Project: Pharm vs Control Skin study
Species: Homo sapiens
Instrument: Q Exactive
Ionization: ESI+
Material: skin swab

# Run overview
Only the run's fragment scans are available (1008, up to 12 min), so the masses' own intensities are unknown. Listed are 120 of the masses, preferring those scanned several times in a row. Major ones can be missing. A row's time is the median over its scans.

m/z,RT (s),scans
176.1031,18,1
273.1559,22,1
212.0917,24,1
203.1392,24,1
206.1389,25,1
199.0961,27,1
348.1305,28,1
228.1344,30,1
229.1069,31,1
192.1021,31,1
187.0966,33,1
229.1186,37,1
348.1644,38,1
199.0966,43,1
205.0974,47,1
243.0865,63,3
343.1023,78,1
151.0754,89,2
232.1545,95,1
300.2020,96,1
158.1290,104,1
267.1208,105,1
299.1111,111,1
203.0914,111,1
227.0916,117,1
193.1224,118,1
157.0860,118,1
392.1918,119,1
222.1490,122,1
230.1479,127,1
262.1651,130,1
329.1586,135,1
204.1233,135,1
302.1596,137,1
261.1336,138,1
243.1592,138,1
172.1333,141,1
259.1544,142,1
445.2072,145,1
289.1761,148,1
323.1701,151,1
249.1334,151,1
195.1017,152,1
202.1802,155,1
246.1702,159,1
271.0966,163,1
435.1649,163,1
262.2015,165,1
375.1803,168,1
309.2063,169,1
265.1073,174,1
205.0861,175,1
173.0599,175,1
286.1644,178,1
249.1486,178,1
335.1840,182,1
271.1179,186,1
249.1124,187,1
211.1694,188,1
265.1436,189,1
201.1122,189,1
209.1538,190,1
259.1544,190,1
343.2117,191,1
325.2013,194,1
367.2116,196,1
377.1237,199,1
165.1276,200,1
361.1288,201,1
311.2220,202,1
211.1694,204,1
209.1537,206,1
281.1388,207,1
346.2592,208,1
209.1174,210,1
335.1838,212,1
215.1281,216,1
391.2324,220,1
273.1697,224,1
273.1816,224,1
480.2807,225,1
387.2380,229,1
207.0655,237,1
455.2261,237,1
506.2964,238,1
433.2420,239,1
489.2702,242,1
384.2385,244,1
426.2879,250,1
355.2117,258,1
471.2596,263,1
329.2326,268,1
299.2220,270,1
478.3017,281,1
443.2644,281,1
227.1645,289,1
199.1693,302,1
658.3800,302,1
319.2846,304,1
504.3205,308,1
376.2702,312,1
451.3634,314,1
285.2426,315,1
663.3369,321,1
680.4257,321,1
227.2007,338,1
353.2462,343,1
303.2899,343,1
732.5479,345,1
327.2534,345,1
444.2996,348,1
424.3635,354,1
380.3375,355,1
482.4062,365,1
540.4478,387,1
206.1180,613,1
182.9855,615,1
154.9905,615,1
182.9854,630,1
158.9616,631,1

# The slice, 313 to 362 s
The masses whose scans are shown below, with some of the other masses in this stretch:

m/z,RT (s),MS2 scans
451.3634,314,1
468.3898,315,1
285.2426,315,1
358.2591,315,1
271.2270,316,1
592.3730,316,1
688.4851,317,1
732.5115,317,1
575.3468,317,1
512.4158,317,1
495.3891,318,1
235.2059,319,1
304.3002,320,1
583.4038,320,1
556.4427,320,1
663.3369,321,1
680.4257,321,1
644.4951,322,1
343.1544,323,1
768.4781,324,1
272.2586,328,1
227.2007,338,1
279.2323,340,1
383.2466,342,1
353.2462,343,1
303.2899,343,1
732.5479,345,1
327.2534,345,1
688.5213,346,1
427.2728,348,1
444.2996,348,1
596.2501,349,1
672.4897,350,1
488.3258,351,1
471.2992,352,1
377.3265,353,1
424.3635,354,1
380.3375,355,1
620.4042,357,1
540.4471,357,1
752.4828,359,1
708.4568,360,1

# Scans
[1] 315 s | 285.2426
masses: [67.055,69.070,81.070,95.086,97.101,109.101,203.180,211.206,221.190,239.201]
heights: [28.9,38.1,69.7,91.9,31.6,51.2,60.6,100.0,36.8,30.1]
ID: Ion C17H33O3+, likely [M+H]+ of C17H32O3; structure open. (p = 0.75).
Fragment ions:
- 239.201 = C15H27O2+
- 221.190 = C15H25O+
- 211.206 = C14H27O+
- 203.180 = C15H23+
- 109.101 = C8H13+
- 97.101 = C7H13+
- 95.086 = C7H11+
- 81.070 = C6H9+
- 69.070 = C5H9+
- 67.055 = C5H7+

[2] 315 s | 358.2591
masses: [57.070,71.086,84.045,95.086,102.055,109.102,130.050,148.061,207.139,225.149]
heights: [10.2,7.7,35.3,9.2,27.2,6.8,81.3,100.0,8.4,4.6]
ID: C19H35NO5, [M+H]+, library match (level 2). SMILES CCCCCCCCCCCCCC(=O)NC(CCC(=O)O)C(=O)O Chain isomers are possible.
Fragment ions:
- 148.061 = C5H10NO4+
- 130.050 = C5H8NO3+
- 109.102 = C8H13+
- 102.055 = C4H8NO2+
- 95.086 = C7H11+
- 84.045 = C4H6NO+

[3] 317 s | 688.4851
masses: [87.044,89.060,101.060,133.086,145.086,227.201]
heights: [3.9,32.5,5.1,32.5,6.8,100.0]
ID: Ion C33H70NO13+, likely [M+NH4]+ of C33H66O13; structure open. (p = 0.99).
Fragment ions:
- 227.201 = C14H27O2+
- 145.086 = C7H13O3+
- 133.086 = C6H13O3+
- 101.060 = C5H9O2+
- 89.060 = C4H9O2+
Ranked candidates for C33H66O13 [M+NH4]+:
- 9% CCCCCCCCCCCC(=O)OCCOCCOCCOCCOCCOCC(O)COCCOCCOCCOCCO (in silico)
- 5% CCCCCCCCCCCC(=O)OCCOCCOCCOCCOCCOCCOCCOCCOCCOCC(O)CO (in silico)
- 86% other

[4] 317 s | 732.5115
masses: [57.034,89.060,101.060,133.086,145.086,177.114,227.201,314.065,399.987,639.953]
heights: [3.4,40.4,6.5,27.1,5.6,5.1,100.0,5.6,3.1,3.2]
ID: Ion C35H74NO14+, likely [M+NH4]+ of C35H70O14; structure open. (p = 0.97).
Fragment ions:
- 227.201 = C14H27O2+
- 145.086 = C7H13O3+
- 133.086 = C6H13O3+
- 101.060 = C5H9O2+
- 89.060 = C4H9O2+
Ranked candidates for C35H70O14 [M+NH4]+:
- 6% CCCCCCCCCCCC(=O)OCCOCCOCCOCCOCCOCCOCCOCCOCCOCCOCC(O)CO (in silico)
- 5% CCCCCCCCCCCC(=O)OCCOCCOCCOCCOCCOCCOCC(O)COCCOCCOCCOCCO (in silico)
- 4% CCCCCCCCCCCC(=O)OCCOCC(O)COCCOCCOCCOCCOCCOCCOCCOCCOCCO (in silico)
- 85% other

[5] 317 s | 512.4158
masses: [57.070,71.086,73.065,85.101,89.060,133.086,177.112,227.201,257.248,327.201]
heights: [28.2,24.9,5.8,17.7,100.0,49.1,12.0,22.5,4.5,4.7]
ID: Tentatively Dodecylheptaglycol, CCCCCCCCCCCCOCCOCCOCCOCCOCCOCCOCCO or a related isomer (C26H54O8, [M+NH4]+). (p = 0.53). Likely class: Organooxygen compounds.
Fragment ions:
- 327.201 = C14H31O8+
- 257.248 = C16H33O2+
- 227.201 = C14H27O2+
- 177.112 = C8H17O4+
- 133.086 = C6H13O3+
- 89.060 = C4H9O2+
- 85.101 = C6H13+
- 73.065 = C4H9O+
- 71.086 = C5H11+
- 57.070 = C4H9+

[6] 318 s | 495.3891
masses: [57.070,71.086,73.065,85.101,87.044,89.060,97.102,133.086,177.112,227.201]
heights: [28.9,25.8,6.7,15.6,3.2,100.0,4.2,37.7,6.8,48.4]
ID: Elutes with scan 5, and together they fit one molecule, C26H54O8, as [M+NH4]+ there and [M+H]+ here. So this ion is probably C26H55O8+.
Fragment ions:
- 227.201 = C14H27O2+
- 177.112 = C8H17O4+
- 133.086 = C6H13O3+
- 97.102 = C7H13+
- 89.060 = C4H9O2+
- 85.101 = C6H13+
- 73.065 = C4H9O+
- 71.086 = C5H11+
- 57.070 = C4H9+

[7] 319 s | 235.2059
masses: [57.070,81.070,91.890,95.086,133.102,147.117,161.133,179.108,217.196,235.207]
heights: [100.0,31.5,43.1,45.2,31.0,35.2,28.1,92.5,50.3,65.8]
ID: Ion formula C16H27O+; adduct and structure open. (p = 0.99).
Fragment ions:
- 235.207 = C16H27O+ precursor
- 217.196 = C16H25+
- 161.133 = C12H17+
- 147.117 = C11H15+
- 133.102 = C10H13+
- 95.086 = C7H11+
- 81.070 = C6H9+
- 57.070 = C4H9+

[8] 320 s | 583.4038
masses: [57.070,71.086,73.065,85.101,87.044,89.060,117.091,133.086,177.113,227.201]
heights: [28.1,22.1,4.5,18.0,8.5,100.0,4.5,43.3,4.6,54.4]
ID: Ion formula probably C29H59O11+. This ion alone may not settle the call. (p = 0.85).
Fragment ions:
- 227.201 = C14H27O2+
- 177.113 = C8H17O4+
- 133.086 = C6H13O3+
- 117.091 = C6H13O2+
- 89.060 = C4H9O2+
- 87.044 = C4H7O2+
- 85.101 = C6H13+
- 73.065 = C4H9O+
- 71.086 = C5H11+
- 57.070 = C4H9+

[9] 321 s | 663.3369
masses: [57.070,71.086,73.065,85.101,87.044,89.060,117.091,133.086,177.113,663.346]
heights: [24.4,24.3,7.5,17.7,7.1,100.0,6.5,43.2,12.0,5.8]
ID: Ranked ion formulas (unconfirmed): C35H51O12+ 0.17. Low-mass fragments fit 133.086 C6H13O3+, 117.091 C6H13O2+, 89.060 C4H9O2+, 87.044 C4H7O2+, 85.101 C6H13+, 73.065 C4H9O+, 71.086 C5H11+. Commonly read as 133.086 (polyethylene glycol unit), 89.060 (polyethylene glycol unit), though other structures fit.

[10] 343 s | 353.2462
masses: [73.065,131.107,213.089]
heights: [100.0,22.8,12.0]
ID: Low-mass fragments fit 131.107 C7H15O2+, 73.065 C4H9O+.

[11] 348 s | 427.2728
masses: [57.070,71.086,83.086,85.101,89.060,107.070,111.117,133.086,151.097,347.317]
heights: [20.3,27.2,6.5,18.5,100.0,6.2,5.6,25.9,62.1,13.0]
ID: Tentatively 2-[2-(2-tetradecoxyethoxy)ethoxy]ethyl hydrogen sulfate, CCCCCCCCCCCCCCOCCOCCOCCOS(=O)(=O)O or a related isomer (C20H42O7S, [M+H]+). (p = 0.62). Likely class: Organic sulfuric acids and derivatives.
Fragment ions:
- 347.317 = C20H43O4+
- 151.097 = C6H15O4+
- 133.086 = C6H13O3+
- 111.117 = C8H15+
- 107.070 = C4H11O3+
- 89.060 = C4H9O2+
- 85.101 = C6H13+
- 83.086 = C6H11+
- 71.086 = C5H11+
- 57.070 = C4H9+

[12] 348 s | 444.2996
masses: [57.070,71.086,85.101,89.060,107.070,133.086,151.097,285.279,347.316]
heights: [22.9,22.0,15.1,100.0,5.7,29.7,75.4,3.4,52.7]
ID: Comes out with scan 11, and the two masses fit one molecule, C20H42O7S, as [M+H]+ there and [M+NH4]+ here. Likely 2-[2-(2-tetradecoxyethoxy)ethoxy]ethyl hydrogen sulfate, CCCCCCCCCCCCCCOCCOCCOCCOS(=O)(=O)O or a close isomer (C20H42O7S, [M+NH4]+). (p = 0.71). Likely class: Organic sulfuric acids and derivatives.
Fragment ions:
- 347.316 = C20H43O4+
- 151.097 = C6H15O4+
- 133.086 = C6H13O3+
- 107.070 = C4H11O3+
- 89.060 = C4H9O2+
- 85.101 = C6H13+
- 71.086 = C5H11+
- 57.070 = C4H9+

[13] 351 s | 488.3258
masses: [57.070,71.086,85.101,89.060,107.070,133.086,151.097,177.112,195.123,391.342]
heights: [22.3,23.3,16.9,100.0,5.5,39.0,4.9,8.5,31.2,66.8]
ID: Likely CCCCCCCCCCCCCCOCCOCCOCCOCCOS(=O)(=O)O or a close isomer (C22H46O8S, [M+NH4]+). (p = 0.73). Likely class: Organic sulfuric acids and derivatives.
Fragment ions:
- 391.342 = C22H47O5+
- 195.123 = C8H19O5+
- 177.112 = C8H17O4+
- 151.097 = C6H15O4+
- 133.086 = C6H13O3+
- 107.070 = C4H11O3+
- 89.060 = C4H9O2+
- 85.101 = C6H13+
- 71.086 = C5H11+
- 57.070 = C4H9+

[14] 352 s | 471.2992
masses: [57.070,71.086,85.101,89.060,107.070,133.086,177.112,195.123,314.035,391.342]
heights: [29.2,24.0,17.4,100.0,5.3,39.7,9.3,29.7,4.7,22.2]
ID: Appears at about the same time as scan 13, and the two masses fit one molecule, C22H46O8S, as [M+NH4]+ there and [M+H]+ here. So this ion is probably C22H47O8S+.
Fragment ions:
- 391.342 = C22H47O5+
- 195.123 = C8H19O5+
- 177.112 = C8H17O4+
- 133.086 = C6H13O3+
- 107.070 = C4H11O3+
- 89.060 = C4H9O2+
- 85.101 = C6H13+
- 71.086 = C5H11+
- 57.070 = C4H9+
Ranked candidates for C22H46O8S [M+H]+:
- 49% CCCCCCCCCCCCCCOCCOCCOCCOCCOS(=O)(=O)O
- 51% other

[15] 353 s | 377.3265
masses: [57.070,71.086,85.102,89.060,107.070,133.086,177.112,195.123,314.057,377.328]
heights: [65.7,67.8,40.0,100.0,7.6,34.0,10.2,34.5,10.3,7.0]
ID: Tentatively 2-[2-[2-(2-tridecoxyethoxy)ethoxy]ethoxy]ethanol, CCCCCCCCCCCCCOCCOCCOCCOCCO or a related isomer (C21H44O5, [M+H]+). (p = 0.58). Likely class: Organooxygen compounds.
Fragment ions:
- 377.328 = C21H45O5+ precursor
- 195.123 = C8H19O5+
- 107.070 = C4H11O3+
- 85.102 = C6H13+
- 71.086 = C5H11+
- 57.070 = C4H9+

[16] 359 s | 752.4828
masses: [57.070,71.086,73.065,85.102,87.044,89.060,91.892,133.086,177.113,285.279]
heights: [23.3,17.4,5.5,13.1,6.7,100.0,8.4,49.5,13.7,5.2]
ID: Tentatively CCCCCCCCCCCCCCOCCOCCOCCOCCOCCOCCOCCOCCOCCOCCOS(=O)(=O)O or a related isomer (C34H70O14S, [M+NH4]+). (p = 0.64). Likely class: Organic sulfuric acids and derivatives.
Fragment ions:
- 285.279 = C18H37O2+
- 177.113 = C8H17O4+
- 133.086 = C6H13O3+
- 89.060 = C4H9O2+
- 87.044 = C4H7O2+
- 85.102 = C6H13+
- 73.065 = C4H9O+
- 71.086 = C5H11+
- 57.070 = C4H9+

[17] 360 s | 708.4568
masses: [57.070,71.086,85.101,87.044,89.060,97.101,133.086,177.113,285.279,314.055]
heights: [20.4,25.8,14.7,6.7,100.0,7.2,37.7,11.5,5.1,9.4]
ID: Tentatively CCCCCCCCCCCCCCOCCOCCOCCOCCOCCOCCOCCOCCOCCOS(=O)(=O)O or a related isomer (C32H66O13S, [M+NH4]+). (p = 0.52). Likely class: Organic sulfuric acids and derivatives.
Fragment ions:
- 314.055 = C9H16NO9S+
- 285.279 = C18H37O2+
- 177.113 = C8H17O4+
- 133.086 = C6H13O3+
- 97.101 = C7H13+
- 89.060 = C4H9O2+
- 87.044 = C4H7O2+
- 85.101 = C6H13+
- 71.086 = C5H11+
- 57.070 = C4H9+

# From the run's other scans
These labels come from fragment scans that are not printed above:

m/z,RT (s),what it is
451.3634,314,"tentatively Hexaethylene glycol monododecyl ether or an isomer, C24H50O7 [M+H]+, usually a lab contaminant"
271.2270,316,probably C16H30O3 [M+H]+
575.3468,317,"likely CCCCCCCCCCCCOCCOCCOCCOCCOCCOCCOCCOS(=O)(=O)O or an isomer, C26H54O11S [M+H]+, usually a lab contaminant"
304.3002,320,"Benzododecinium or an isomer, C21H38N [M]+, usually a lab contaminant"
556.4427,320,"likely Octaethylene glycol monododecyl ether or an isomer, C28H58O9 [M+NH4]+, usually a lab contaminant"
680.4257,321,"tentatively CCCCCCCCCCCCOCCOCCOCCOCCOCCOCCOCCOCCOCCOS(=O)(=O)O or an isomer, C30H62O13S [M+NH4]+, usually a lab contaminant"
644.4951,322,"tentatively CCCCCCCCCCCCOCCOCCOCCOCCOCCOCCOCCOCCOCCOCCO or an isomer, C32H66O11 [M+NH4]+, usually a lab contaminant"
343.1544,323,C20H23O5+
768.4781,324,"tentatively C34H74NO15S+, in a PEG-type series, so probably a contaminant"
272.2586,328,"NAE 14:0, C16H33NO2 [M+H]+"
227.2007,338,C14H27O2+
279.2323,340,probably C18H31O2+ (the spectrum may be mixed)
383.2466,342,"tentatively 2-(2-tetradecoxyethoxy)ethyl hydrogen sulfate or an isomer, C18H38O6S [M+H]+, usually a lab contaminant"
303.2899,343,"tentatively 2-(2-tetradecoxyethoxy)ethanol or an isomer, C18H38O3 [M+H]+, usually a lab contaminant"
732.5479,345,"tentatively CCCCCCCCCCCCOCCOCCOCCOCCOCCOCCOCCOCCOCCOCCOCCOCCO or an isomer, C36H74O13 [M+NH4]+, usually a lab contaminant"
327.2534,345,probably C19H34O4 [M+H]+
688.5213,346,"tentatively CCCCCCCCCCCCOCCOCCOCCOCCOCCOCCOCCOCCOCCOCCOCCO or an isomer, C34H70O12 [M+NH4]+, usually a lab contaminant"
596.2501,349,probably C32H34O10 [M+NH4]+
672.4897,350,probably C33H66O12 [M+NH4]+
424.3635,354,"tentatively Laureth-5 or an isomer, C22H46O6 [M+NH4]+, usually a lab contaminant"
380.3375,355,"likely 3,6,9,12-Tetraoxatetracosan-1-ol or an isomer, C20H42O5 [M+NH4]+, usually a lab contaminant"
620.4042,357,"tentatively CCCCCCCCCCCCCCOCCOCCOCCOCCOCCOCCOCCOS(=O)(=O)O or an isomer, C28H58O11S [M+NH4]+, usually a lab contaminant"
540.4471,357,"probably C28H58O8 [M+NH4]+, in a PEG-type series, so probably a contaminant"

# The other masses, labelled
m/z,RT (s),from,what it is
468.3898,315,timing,"probably [M+NH4]+ of the molecule that gives 451.3634 (tentatively Hexaethylene glycol monododecyl ether or an isomer), usually a lab contaminant"
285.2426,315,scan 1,probably C17H32O3 [M+H]+
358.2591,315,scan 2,"putatively CCCCCCCCCCCCCC(=O)NC(CCC(=O)O)C(=O)O or an isomer, C19H35NO5 [M+H]+"
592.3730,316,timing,"probably [M+NH4]+ of the molecule that gives 575.3468 (likely CCCCCCCCCCCCOCCOCCOCCOCCOCCOCCOCCOS(=O)(=O)O or an isomer), usually a lab contaminant"
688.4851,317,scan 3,probably C33H66O13 [M+NH4]+
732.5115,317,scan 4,probably C35H70O14 [M+NH4]+
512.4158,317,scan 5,"tentatively Dodecylheptaglycol or an isomer, C26H54O8 [M+NH4]+, usually a lab contaminant"
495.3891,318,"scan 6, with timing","probably [M+H]+ of the molecule that gives 512.4158 (tentatively Dodecylheptaglycol or an isomer), usually a lab contaminant"
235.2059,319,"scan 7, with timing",probably [M+H-2H2O]+ of the molecule that gives 271.2270 (C16H30O3)
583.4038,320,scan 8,tentatively C29H59O11+
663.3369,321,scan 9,unlabelled
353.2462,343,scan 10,unlabelled
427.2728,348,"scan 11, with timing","probably [M+H]+ of the molecule that gives 444.2996 (C20H42O7S), usually a lab contaminant"
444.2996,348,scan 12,"likely 2-[2-(2-tetradecoxyethoxy)ethoxy]ethyl hydrogen sulfate or an isomer, C20H42O7S [M+NH4]+, usually a lab contaminant"
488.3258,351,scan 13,"likely CCCCCCCCCCCCCCOCCOCCOCCOCCOS(=O)(=O)O or an isomer, C22H46O8S [M+NH4]+, usually a lab contaminant"
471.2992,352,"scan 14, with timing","probably [M+H]+ of the molecule that gives 488.3258 (likely CCCCCCCCCCCCCCOCCOCCOCCOCCOS(=O)(=O)O or an isomer), usually a lab contaminant"
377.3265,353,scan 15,"tentatively 2-[2-[2-(2-tridecoxyethoxy)ethoxy]ethoxy]ethanol or an isomer, C21H44O5 [M+H]+, usually a lab contaminant"
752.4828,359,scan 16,"tentatively CCCCCCCCCCCCCCOCCOCCOCCOCCOCCOCCOCCOCCOCCOCCOS(=O)(=O)O or an isomer, C34H70O14S [M+NH4]+, usually a lab contaminant"
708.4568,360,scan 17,"tentatively CCCCCCCCCCCCCCOCCOCCOCCOCCOCCOCCOCCOCCOCCOS(=O)(=O)O or an isomer, C32H66O13S [M+NH4]+, usually a lab contaminant"

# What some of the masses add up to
- At 314 s, 2 masses probably come from one molecule, tentatively Hexaethylene glycol monododecyl ether or an isomer (C24H50O7), usually a lab contaminant: 451.3634 [M+H]+ and 468.3898 [M+NH4]+.
- At 316 s, 2 masses probably come from one molecule, C16H30O3: 271.2270 [M+H]+ and 235.2059 [M+H-2H2O]+.
- At 317 s, 2 masses probably come from one molecule, likely CCCCCCCCCCCCOCCOCCOCCOCCOCCOCCOCCOS(=O)(=O)O or an isomer (C26H54O11S), usually a lab contaminant: 575.3468 [M+H]+ and 592.3730 [M+NH4]+.
- At 317 s, 2 masses probably come from one molecule, tentatively Dodecylheptaglycol or an isomer (C26H54O8), usually a lab contaminant: 512.4158 [M+NH4]+ and 495.3891 [M+H]+.
- At 348 s, 2 masses probably come from one molecule, likely 2-[2-(2-tetradecoxyethoxy)ethoxy]ethyl hydrogen sulfate or an isomer (C20H42O7S), usually a lab contaminant: 444.2996 [M+NH4]+ and 427.2728 [M+H]+.
- At 351 s, 2 masses probably come from one molecule, likely CCCCCCCCCCCCCCOCCOCCOCCOCCOS(=O)(=O)O or an isomer (C22H46O8S), usually a lab contaminant: 488.3258 [M+NH4]+ and 471.2992 [M+H]+.